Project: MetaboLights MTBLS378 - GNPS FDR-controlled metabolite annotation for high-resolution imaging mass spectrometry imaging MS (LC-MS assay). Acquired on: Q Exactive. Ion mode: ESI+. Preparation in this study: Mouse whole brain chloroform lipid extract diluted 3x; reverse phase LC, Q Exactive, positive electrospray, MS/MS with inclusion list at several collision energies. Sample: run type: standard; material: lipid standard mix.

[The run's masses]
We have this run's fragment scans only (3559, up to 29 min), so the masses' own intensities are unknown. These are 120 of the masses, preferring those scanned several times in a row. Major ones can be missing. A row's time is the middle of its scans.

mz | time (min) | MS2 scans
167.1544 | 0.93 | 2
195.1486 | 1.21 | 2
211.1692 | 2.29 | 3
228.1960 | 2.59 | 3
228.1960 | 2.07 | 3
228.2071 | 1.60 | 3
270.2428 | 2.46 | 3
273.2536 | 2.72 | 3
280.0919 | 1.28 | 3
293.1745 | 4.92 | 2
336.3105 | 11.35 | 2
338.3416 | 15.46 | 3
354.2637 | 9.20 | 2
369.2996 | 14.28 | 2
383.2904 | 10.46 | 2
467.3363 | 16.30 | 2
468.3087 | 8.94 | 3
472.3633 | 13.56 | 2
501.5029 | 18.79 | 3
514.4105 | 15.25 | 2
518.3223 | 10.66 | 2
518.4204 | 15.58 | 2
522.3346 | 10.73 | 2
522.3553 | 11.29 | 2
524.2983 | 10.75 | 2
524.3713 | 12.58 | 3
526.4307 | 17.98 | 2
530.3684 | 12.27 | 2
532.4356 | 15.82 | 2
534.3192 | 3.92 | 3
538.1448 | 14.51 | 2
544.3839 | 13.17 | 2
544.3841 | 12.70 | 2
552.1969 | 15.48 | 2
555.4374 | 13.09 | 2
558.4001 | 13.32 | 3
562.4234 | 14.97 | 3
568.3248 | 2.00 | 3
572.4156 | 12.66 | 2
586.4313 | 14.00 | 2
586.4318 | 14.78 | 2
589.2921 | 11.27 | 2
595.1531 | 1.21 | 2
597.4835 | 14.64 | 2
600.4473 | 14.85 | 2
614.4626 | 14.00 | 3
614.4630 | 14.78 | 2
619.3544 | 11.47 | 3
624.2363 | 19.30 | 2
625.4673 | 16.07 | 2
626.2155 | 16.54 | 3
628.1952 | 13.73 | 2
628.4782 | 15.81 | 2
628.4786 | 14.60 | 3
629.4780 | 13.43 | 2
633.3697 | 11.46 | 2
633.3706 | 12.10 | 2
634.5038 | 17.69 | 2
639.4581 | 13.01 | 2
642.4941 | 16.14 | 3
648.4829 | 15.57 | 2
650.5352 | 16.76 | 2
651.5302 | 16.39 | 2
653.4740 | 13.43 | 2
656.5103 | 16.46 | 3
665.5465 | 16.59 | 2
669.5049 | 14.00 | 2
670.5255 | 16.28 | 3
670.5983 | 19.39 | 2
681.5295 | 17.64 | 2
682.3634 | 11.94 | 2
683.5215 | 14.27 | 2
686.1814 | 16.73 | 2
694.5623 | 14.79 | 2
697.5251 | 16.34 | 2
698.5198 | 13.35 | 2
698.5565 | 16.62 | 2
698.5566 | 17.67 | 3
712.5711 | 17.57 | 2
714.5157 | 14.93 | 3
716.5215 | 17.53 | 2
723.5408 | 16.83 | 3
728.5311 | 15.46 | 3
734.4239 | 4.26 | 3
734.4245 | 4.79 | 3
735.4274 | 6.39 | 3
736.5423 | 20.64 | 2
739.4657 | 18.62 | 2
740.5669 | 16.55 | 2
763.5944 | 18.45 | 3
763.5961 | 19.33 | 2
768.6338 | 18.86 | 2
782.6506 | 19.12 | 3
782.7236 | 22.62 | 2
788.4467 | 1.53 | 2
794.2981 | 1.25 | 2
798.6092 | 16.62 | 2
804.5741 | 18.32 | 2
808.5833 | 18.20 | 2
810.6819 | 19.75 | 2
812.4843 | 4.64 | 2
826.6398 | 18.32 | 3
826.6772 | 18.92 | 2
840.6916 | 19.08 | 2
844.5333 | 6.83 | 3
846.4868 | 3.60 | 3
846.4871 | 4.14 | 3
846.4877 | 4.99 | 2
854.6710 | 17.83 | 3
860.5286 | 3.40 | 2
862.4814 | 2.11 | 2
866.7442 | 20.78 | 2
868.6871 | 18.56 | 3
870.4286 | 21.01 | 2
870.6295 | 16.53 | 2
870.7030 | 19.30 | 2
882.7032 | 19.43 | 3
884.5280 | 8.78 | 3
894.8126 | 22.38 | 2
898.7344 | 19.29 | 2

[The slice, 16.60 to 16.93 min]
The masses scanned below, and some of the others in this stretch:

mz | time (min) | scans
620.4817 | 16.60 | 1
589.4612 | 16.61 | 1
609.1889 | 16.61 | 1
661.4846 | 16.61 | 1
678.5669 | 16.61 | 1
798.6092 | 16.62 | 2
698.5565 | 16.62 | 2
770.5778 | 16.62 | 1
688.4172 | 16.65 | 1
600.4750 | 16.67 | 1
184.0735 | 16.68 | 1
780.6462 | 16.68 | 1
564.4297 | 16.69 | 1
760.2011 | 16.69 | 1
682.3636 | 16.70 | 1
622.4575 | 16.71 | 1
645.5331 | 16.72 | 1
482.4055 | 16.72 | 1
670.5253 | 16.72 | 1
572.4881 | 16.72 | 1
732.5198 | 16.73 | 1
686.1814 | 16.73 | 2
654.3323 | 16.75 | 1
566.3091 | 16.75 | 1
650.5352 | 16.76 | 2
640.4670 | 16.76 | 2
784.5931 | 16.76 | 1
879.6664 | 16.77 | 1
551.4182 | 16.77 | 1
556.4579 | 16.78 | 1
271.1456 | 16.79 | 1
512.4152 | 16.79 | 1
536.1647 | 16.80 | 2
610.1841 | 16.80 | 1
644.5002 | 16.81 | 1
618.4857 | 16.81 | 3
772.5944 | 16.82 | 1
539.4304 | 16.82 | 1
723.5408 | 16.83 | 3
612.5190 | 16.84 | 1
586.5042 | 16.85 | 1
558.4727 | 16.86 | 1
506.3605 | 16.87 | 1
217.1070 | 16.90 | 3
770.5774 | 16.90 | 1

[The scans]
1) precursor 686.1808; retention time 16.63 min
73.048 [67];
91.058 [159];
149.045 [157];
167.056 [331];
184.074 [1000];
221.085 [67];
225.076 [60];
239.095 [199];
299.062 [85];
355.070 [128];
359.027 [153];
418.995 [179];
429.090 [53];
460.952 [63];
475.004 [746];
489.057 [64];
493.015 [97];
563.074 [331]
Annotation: Likely siloxane background ion. A better scan would help confirm this. Confidence 0.93.

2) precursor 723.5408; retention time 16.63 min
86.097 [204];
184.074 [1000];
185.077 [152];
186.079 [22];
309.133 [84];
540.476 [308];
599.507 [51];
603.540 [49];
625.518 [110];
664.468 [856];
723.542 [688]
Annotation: Tentative composition C39H77N2NaO6P+. Confidence 0.75.
Peak assignments:
- 86.097: C5H12N+
- 540.476: C34H63NNaO2+
- 664.468: C36H68NNaO6P+ (C3H9N lost)
- 723.542: precursor

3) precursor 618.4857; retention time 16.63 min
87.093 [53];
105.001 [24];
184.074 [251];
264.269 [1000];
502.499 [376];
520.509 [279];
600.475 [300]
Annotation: Probably CerP 34:1;O2, C34H68NO6P, as [M+H]+. Confidence 0.79.
Peak assignments:
- 264.269: C18H34N+
- 520.509: C34H66NO2+ (H3PO4 lost)
- 600.475: C34H67NO5P+ (H2O lost)

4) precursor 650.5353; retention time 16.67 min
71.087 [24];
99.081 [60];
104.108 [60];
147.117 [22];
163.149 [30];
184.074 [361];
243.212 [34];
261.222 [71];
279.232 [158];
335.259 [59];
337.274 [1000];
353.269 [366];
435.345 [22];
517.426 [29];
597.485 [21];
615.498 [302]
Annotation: Neutral losses: H2O + NH3 to 615.498. By mass alone: 104.108 C5H14NO+.

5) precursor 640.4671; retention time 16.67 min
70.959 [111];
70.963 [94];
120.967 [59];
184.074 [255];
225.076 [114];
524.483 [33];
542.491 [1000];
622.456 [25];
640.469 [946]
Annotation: Tentative composition C34H68NNaO6P+. Confidence 0.76.
Peak assignments:
- 542.491: C34H65NNaO2+ (H3PO4 lost)
- 640.469: precursor

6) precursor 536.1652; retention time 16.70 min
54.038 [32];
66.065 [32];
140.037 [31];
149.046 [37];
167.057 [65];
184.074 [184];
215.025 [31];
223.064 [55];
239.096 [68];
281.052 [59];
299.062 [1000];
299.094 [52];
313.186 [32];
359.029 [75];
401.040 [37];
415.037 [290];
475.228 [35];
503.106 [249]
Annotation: Likely siloxane background ion. Confidence 0.95.

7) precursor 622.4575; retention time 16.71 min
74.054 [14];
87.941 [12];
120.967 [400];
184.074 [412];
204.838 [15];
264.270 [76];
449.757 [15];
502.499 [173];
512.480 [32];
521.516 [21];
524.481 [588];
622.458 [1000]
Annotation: Ion formula C34H66NNaO5P+; adduct and structure open. Another ion of the same compound would help confirm this. Confidence 0.95.
Peak assignments:
- 264.270: C18H34N+
- 512.480: C33H63NNaO+
- 524.481: C34H63NNaO+ (H3PO4 lost)
- 622.458: precursor

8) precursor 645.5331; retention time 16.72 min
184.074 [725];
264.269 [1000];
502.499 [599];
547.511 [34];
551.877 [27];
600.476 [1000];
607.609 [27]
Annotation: Tentative composition C36H74N2O5P+. Confidence 0.68. Likely class: Sphingolipids.
Peak assignments:
- 264.269: C18H34N+
- 502.499: C34H64NO+
- 600.476: C34H67NO5P+ (C2H7N lost)

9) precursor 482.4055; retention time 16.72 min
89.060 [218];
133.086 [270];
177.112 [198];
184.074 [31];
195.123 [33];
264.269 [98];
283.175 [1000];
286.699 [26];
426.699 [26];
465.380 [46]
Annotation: Likely formula C25H52O7 ([M+NH4]+, ion C25H56NO7+). Confidence 0.85.
Peak assignments:
- 264.269: C18H34N+
- 283.175: C12H27O7+
- 465.380: C25H53O7+ (NH3 lost)
Chance of each structure for C25H52O7 [M+NH4]+:
- CCCCCCCCCCCCCOCCOCCOCCOCCOCCOCCO: 0.15
- CCCCCCCCCCCC(C)OCCOCCOCCOCCOCCOCCO (in silico): 0.08
- not listed: 0.77

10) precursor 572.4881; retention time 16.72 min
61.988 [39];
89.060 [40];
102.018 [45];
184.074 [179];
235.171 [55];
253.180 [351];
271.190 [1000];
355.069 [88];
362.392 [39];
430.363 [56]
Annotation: Best formula C33H62O6 as [M+NH4]+; not identified further.
Peak assignments:
- 235.171: C15H23O2+
- 253.180: C15H25O3+
- 271.190: C15H27O4+

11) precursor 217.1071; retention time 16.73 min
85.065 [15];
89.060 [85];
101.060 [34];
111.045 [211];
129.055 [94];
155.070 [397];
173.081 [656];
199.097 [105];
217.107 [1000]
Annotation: Ion formula C10H17O5+; adduct and structure open. Confidence 0.99.
Peak assignments:
- 89.060: C4H9O2+
- 101.060: C5H9O2+
- 111.045: C6H7O2+
- 129.055: C6H9O3+ (C4H8O2 lost)
- 155.070: C8H11O3+ (C2H6O2 lost)
- 173.081: C8H13O4+ (C2H4O lost)
- 199.097: C10H15O4+ (H2O lost)
- 217.107: precursor

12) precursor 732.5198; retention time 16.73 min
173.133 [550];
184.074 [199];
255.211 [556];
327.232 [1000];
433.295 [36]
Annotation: Tentatively CC(C)c1ccc2c(c1)CCC1C(C)(C(=O)OCCOCCOCCOC(=O)C3(C)CCCC4(C)c5ccc(C(C)C)cc5CCC34)CCCC21C (C46H66O6, [M+NH4]+). Confidence 0.62.
Peak assignments:
- 173.133: C13H17+
- 255.211: C19H27+
- 327.232: C22H31O2+
Chance of each structure for C46H66O6 [M+NH4]+:
- CC(C)c1ccc2c(c1)CCC1C(C)(C(=O)OCCOCCOCCOC(=O)C3(C)CCCC4(C)c5ccc(C(C)C)cc5CCC34)CCCC21C: 0.62
- not listed: 0.38

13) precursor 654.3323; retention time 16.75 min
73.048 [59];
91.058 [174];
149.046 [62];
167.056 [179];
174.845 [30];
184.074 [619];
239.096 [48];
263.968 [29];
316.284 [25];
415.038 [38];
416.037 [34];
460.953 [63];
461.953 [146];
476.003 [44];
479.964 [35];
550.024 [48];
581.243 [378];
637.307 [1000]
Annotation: Tentative composition C33H54NO8P2+. A better scan would help confirm this. Confidence 0.76.
Peak assignments:
- 239.096: C9H21O3P2+
- 581.243: C29H43O8P2+ (C4H11N lost)
- 637.307: C33H51O8P2+ (NH3 lost)

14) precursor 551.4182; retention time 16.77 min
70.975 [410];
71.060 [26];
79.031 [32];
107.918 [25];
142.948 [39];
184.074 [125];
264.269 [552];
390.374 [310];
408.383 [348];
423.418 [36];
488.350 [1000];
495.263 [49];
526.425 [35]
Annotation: Tentative composition C28H60N2O6P+. Confidence 0.67.
Peak assignments:
- 264.269: C18H34N+
- 390.374: C26H48NO+
- 408.383: C26H50NO2+
- 488.350: C26H51NO5P+
Chance of each structure for C28H56NO6P [M+NH4]+:
- CCCCCCCCCCCCCC=CC(O)C(COP(=O)(O)OCC)NC(=O)CCCCCCC (in silico): 0.09
- not listed: 0.91

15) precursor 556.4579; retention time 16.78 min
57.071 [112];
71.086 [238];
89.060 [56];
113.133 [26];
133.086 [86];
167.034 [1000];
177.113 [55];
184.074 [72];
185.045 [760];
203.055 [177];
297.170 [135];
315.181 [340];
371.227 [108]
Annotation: Likely formula C32H58O6 ([M+NH4]+, ion C32H62NO6+). Confidence 0.94.
Peak assignments:
- 57.071: C4H9+
- 71.086: C5H11+
- 167.034: C8H7O4+
- 185.045: C8H9O5+
- 203.055: C8H11O6+
- 297.170: C16H25O5+
- 315.181: C16H27O6+

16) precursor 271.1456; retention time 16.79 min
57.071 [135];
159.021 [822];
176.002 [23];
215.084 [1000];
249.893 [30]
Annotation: Likely formula C14H23O3P ([M+H]+, ion C14H24O3P+). Confidence 0.86.
Peak assignments:
- 57.071: C4H9+
- 159.021: C6H8O3P+
- 215.084: C10H16O3P+ (C4H8 lost)
Chance of each structure for C14H23O3P [M+H]+:
- (2,4-ditert-butylphenyl) dihydrogen phosphite, CC(C)(C)c1ccc(OP(O)O)c(C(C)(C)C)c1: 0.19
- not listed: 0.81

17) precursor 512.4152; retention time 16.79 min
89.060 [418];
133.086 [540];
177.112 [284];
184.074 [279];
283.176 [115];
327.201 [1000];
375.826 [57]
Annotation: Likely formula C26H54O8 ([M+NH4]+, ion C26H58NO8+). Confidence 0.93.
Peak assignments:
- 89.060: C4H9O2+
- 133.086: C6H13O3+
- 177.112: C8H17O4+
- 283.176: C12H27O7+
- 327.201: C14H31O8+

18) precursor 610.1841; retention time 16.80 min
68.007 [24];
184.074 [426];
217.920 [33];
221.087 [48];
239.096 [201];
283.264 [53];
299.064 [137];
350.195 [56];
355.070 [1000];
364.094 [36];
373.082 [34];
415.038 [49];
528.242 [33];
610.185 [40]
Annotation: Likely siloxane background ion. Confidence 0.95.

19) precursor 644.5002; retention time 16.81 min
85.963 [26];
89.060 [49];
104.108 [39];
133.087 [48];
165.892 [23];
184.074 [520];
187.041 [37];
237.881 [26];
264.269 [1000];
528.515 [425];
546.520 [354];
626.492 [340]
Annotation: Likely formula C36H70NO6P ([M+H]+, ion C36H71NO6P+). Confidence 0.95. Likely class: Sphingolipids.
Peak assignments:
- 264.269: C18H34N+
- 626.492: C36H69NO5P+ (H2O lost)

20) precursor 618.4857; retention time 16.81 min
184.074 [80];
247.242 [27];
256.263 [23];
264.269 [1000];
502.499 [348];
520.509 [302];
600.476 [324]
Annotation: Probably CerP 34:1;O2, C34H68NO6P, as [M+H]+. Confidence 0.79.
Peak assignments:
- 264.269: C18H34N+
- 520.509: C34H66NO2+ (H3PO4 lost)
- 600.476: C34H67NO5P+ (H2O lost)

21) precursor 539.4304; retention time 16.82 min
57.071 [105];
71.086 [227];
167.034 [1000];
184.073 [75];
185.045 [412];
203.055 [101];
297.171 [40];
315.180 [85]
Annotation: Elutes with scan 15, and together they fit one molecule, C32H58O6, as [M+NH4]+ there and [M+H]+ here. So this ion is probably C32H59O6+.
Peak assignments:
- 57.071: C4H9+
- 71.086: C5H11+
- 167.034: C8H7O4+
- 185.045: C8H9O5+
- 203.055: C8H11O6+

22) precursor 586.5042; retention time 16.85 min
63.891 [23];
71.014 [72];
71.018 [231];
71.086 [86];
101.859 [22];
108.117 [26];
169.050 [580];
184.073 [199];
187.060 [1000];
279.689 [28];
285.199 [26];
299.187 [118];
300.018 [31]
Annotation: Tentative composition C34H68NO6+. Confidence 0.60.
Peak assignments:
- 71.086: C5H11+
- 169.050: C8H9O4+
- 187.060: C8H11O5+
- 299.187: C16H27O5+

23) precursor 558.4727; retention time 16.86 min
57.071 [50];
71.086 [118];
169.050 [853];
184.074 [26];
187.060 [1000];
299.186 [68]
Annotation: Likely formula C32H60O6 ([M+NH4]+, ion C32H64NO6+). Confidence 0.97.
Peak assignments:
- 57.071: C4H9+
- 71.086: C5H11+
- 169.050: C8H9O4+
- 187.060: C8H11O5+
- 299.186: C16H27O5+
Chance of each structure for C32H60O6 [M+NH4]+:
- tris(2-ethylhexyl) pentane-1,3,5-tricarboxylate, CCCCC(CC)COC(=O)CCC(CCC(=O)OCC(CC)CCCC)C(=O)OCC(CC)CCCC: 0.09
- trioctyl pentane-1,1,1-tricarboxylate, CCCCCCCCOC(=O)C(CCCC)(C(=O)OCCCCCCCC)C(=O)OCCCCCCCC: 0.03
- not listed: 0.88

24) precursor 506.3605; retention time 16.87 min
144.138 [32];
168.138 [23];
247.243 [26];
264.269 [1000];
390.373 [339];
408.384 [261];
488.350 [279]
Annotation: Probably CerP 26:1;O2, C26H52NO6P, as [M+H]+. Confidence 0.80.
Peak assignments:
- 264.269: C18H34N+
- 408.384: C26H50NO2+ (H3PO4 lost)
- 488.350: C26H51NO5P+ (H2O lost)

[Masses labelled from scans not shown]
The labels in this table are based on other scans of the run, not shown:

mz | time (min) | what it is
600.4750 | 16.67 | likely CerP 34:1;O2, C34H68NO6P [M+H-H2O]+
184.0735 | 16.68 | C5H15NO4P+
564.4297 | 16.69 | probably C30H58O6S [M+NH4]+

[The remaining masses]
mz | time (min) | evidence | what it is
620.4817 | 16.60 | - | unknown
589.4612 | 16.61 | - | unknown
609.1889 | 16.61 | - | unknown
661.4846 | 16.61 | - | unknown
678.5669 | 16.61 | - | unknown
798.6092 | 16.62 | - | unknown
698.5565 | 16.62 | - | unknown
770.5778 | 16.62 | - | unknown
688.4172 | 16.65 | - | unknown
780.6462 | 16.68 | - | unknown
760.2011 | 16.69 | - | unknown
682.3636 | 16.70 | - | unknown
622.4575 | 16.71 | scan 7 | probably C34H66NNaO5P+
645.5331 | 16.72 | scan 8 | tentatively C36H74N2O5P+
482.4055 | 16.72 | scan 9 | probably C25H52O7 [M+NH4]+
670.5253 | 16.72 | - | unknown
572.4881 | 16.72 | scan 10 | probably C33H62O6 [M+NH4]+
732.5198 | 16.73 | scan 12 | tentatively CC(C)c1ccc2c(c1)CCC1C(C)(C(=O)OCCOCCOCCOC(=O)C3(C)CCCC4(C)c5ccc(C(C)C)cc5CCC34)CCCC21C, C46H66O6 [M+NH4]+, usually a lab contaminant
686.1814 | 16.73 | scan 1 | probably a siloxane background ion
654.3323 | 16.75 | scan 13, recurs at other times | tentatively C33H54NO8P2+ (perhaps background, or a peak's tail)
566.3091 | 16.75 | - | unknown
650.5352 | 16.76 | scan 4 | unknown
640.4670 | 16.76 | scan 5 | tentatively C34H68NNaO6P+
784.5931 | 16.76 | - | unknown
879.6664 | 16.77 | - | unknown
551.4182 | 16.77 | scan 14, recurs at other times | tentatively C28H60N2O6P+ (perhaps background, or a peak's tail)
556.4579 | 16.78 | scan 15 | probably C32H58O6 [M+NH4]+
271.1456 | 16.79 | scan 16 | probably C14H23O3P [M+H]+
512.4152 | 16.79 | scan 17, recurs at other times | probably C26H54O8 [M+NH4]+ (perhaps background, or a peak's tail)
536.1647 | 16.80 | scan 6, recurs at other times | probably a siloxane background ion (perhaps background, or a peak's tail)
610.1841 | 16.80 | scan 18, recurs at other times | probably a siloxane background ion (perhaps background, or a peak's tail)
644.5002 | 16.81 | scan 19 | probably C36H70NO6P [M+H]+
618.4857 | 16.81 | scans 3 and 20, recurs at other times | likely CerP 34:1;O2, C34H68NO6P [M+H]+ (perhaps background, or a peak's tail)
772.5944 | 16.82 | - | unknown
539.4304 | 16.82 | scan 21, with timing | probably [M+H]+ of the molecule that gives 556.4579 (C32H58O6)
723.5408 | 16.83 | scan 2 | tentatively C39H77N2NaO6P+
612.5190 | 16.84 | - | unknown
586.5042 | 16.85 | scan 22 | tentatively C34H68NO6+
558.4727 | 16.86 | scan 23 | probably C32H60O6 [M+NH4]+
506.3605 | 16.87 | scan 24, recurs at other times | likely CerP 26:1;O2, C26H52NO6P [M+H]+, often an added standard (perhaps background, or a peak's tail)
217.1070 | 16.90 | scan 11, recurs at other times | C10H17O5+ (perhaps background, or a peak's tail)
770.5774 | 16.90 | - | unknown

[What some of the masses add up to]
- At 16.78 min, 2 masses probably come from one molecule, C32H58O6: 556.4579 [M+NH4]+ and 539.4304 [M+H]+.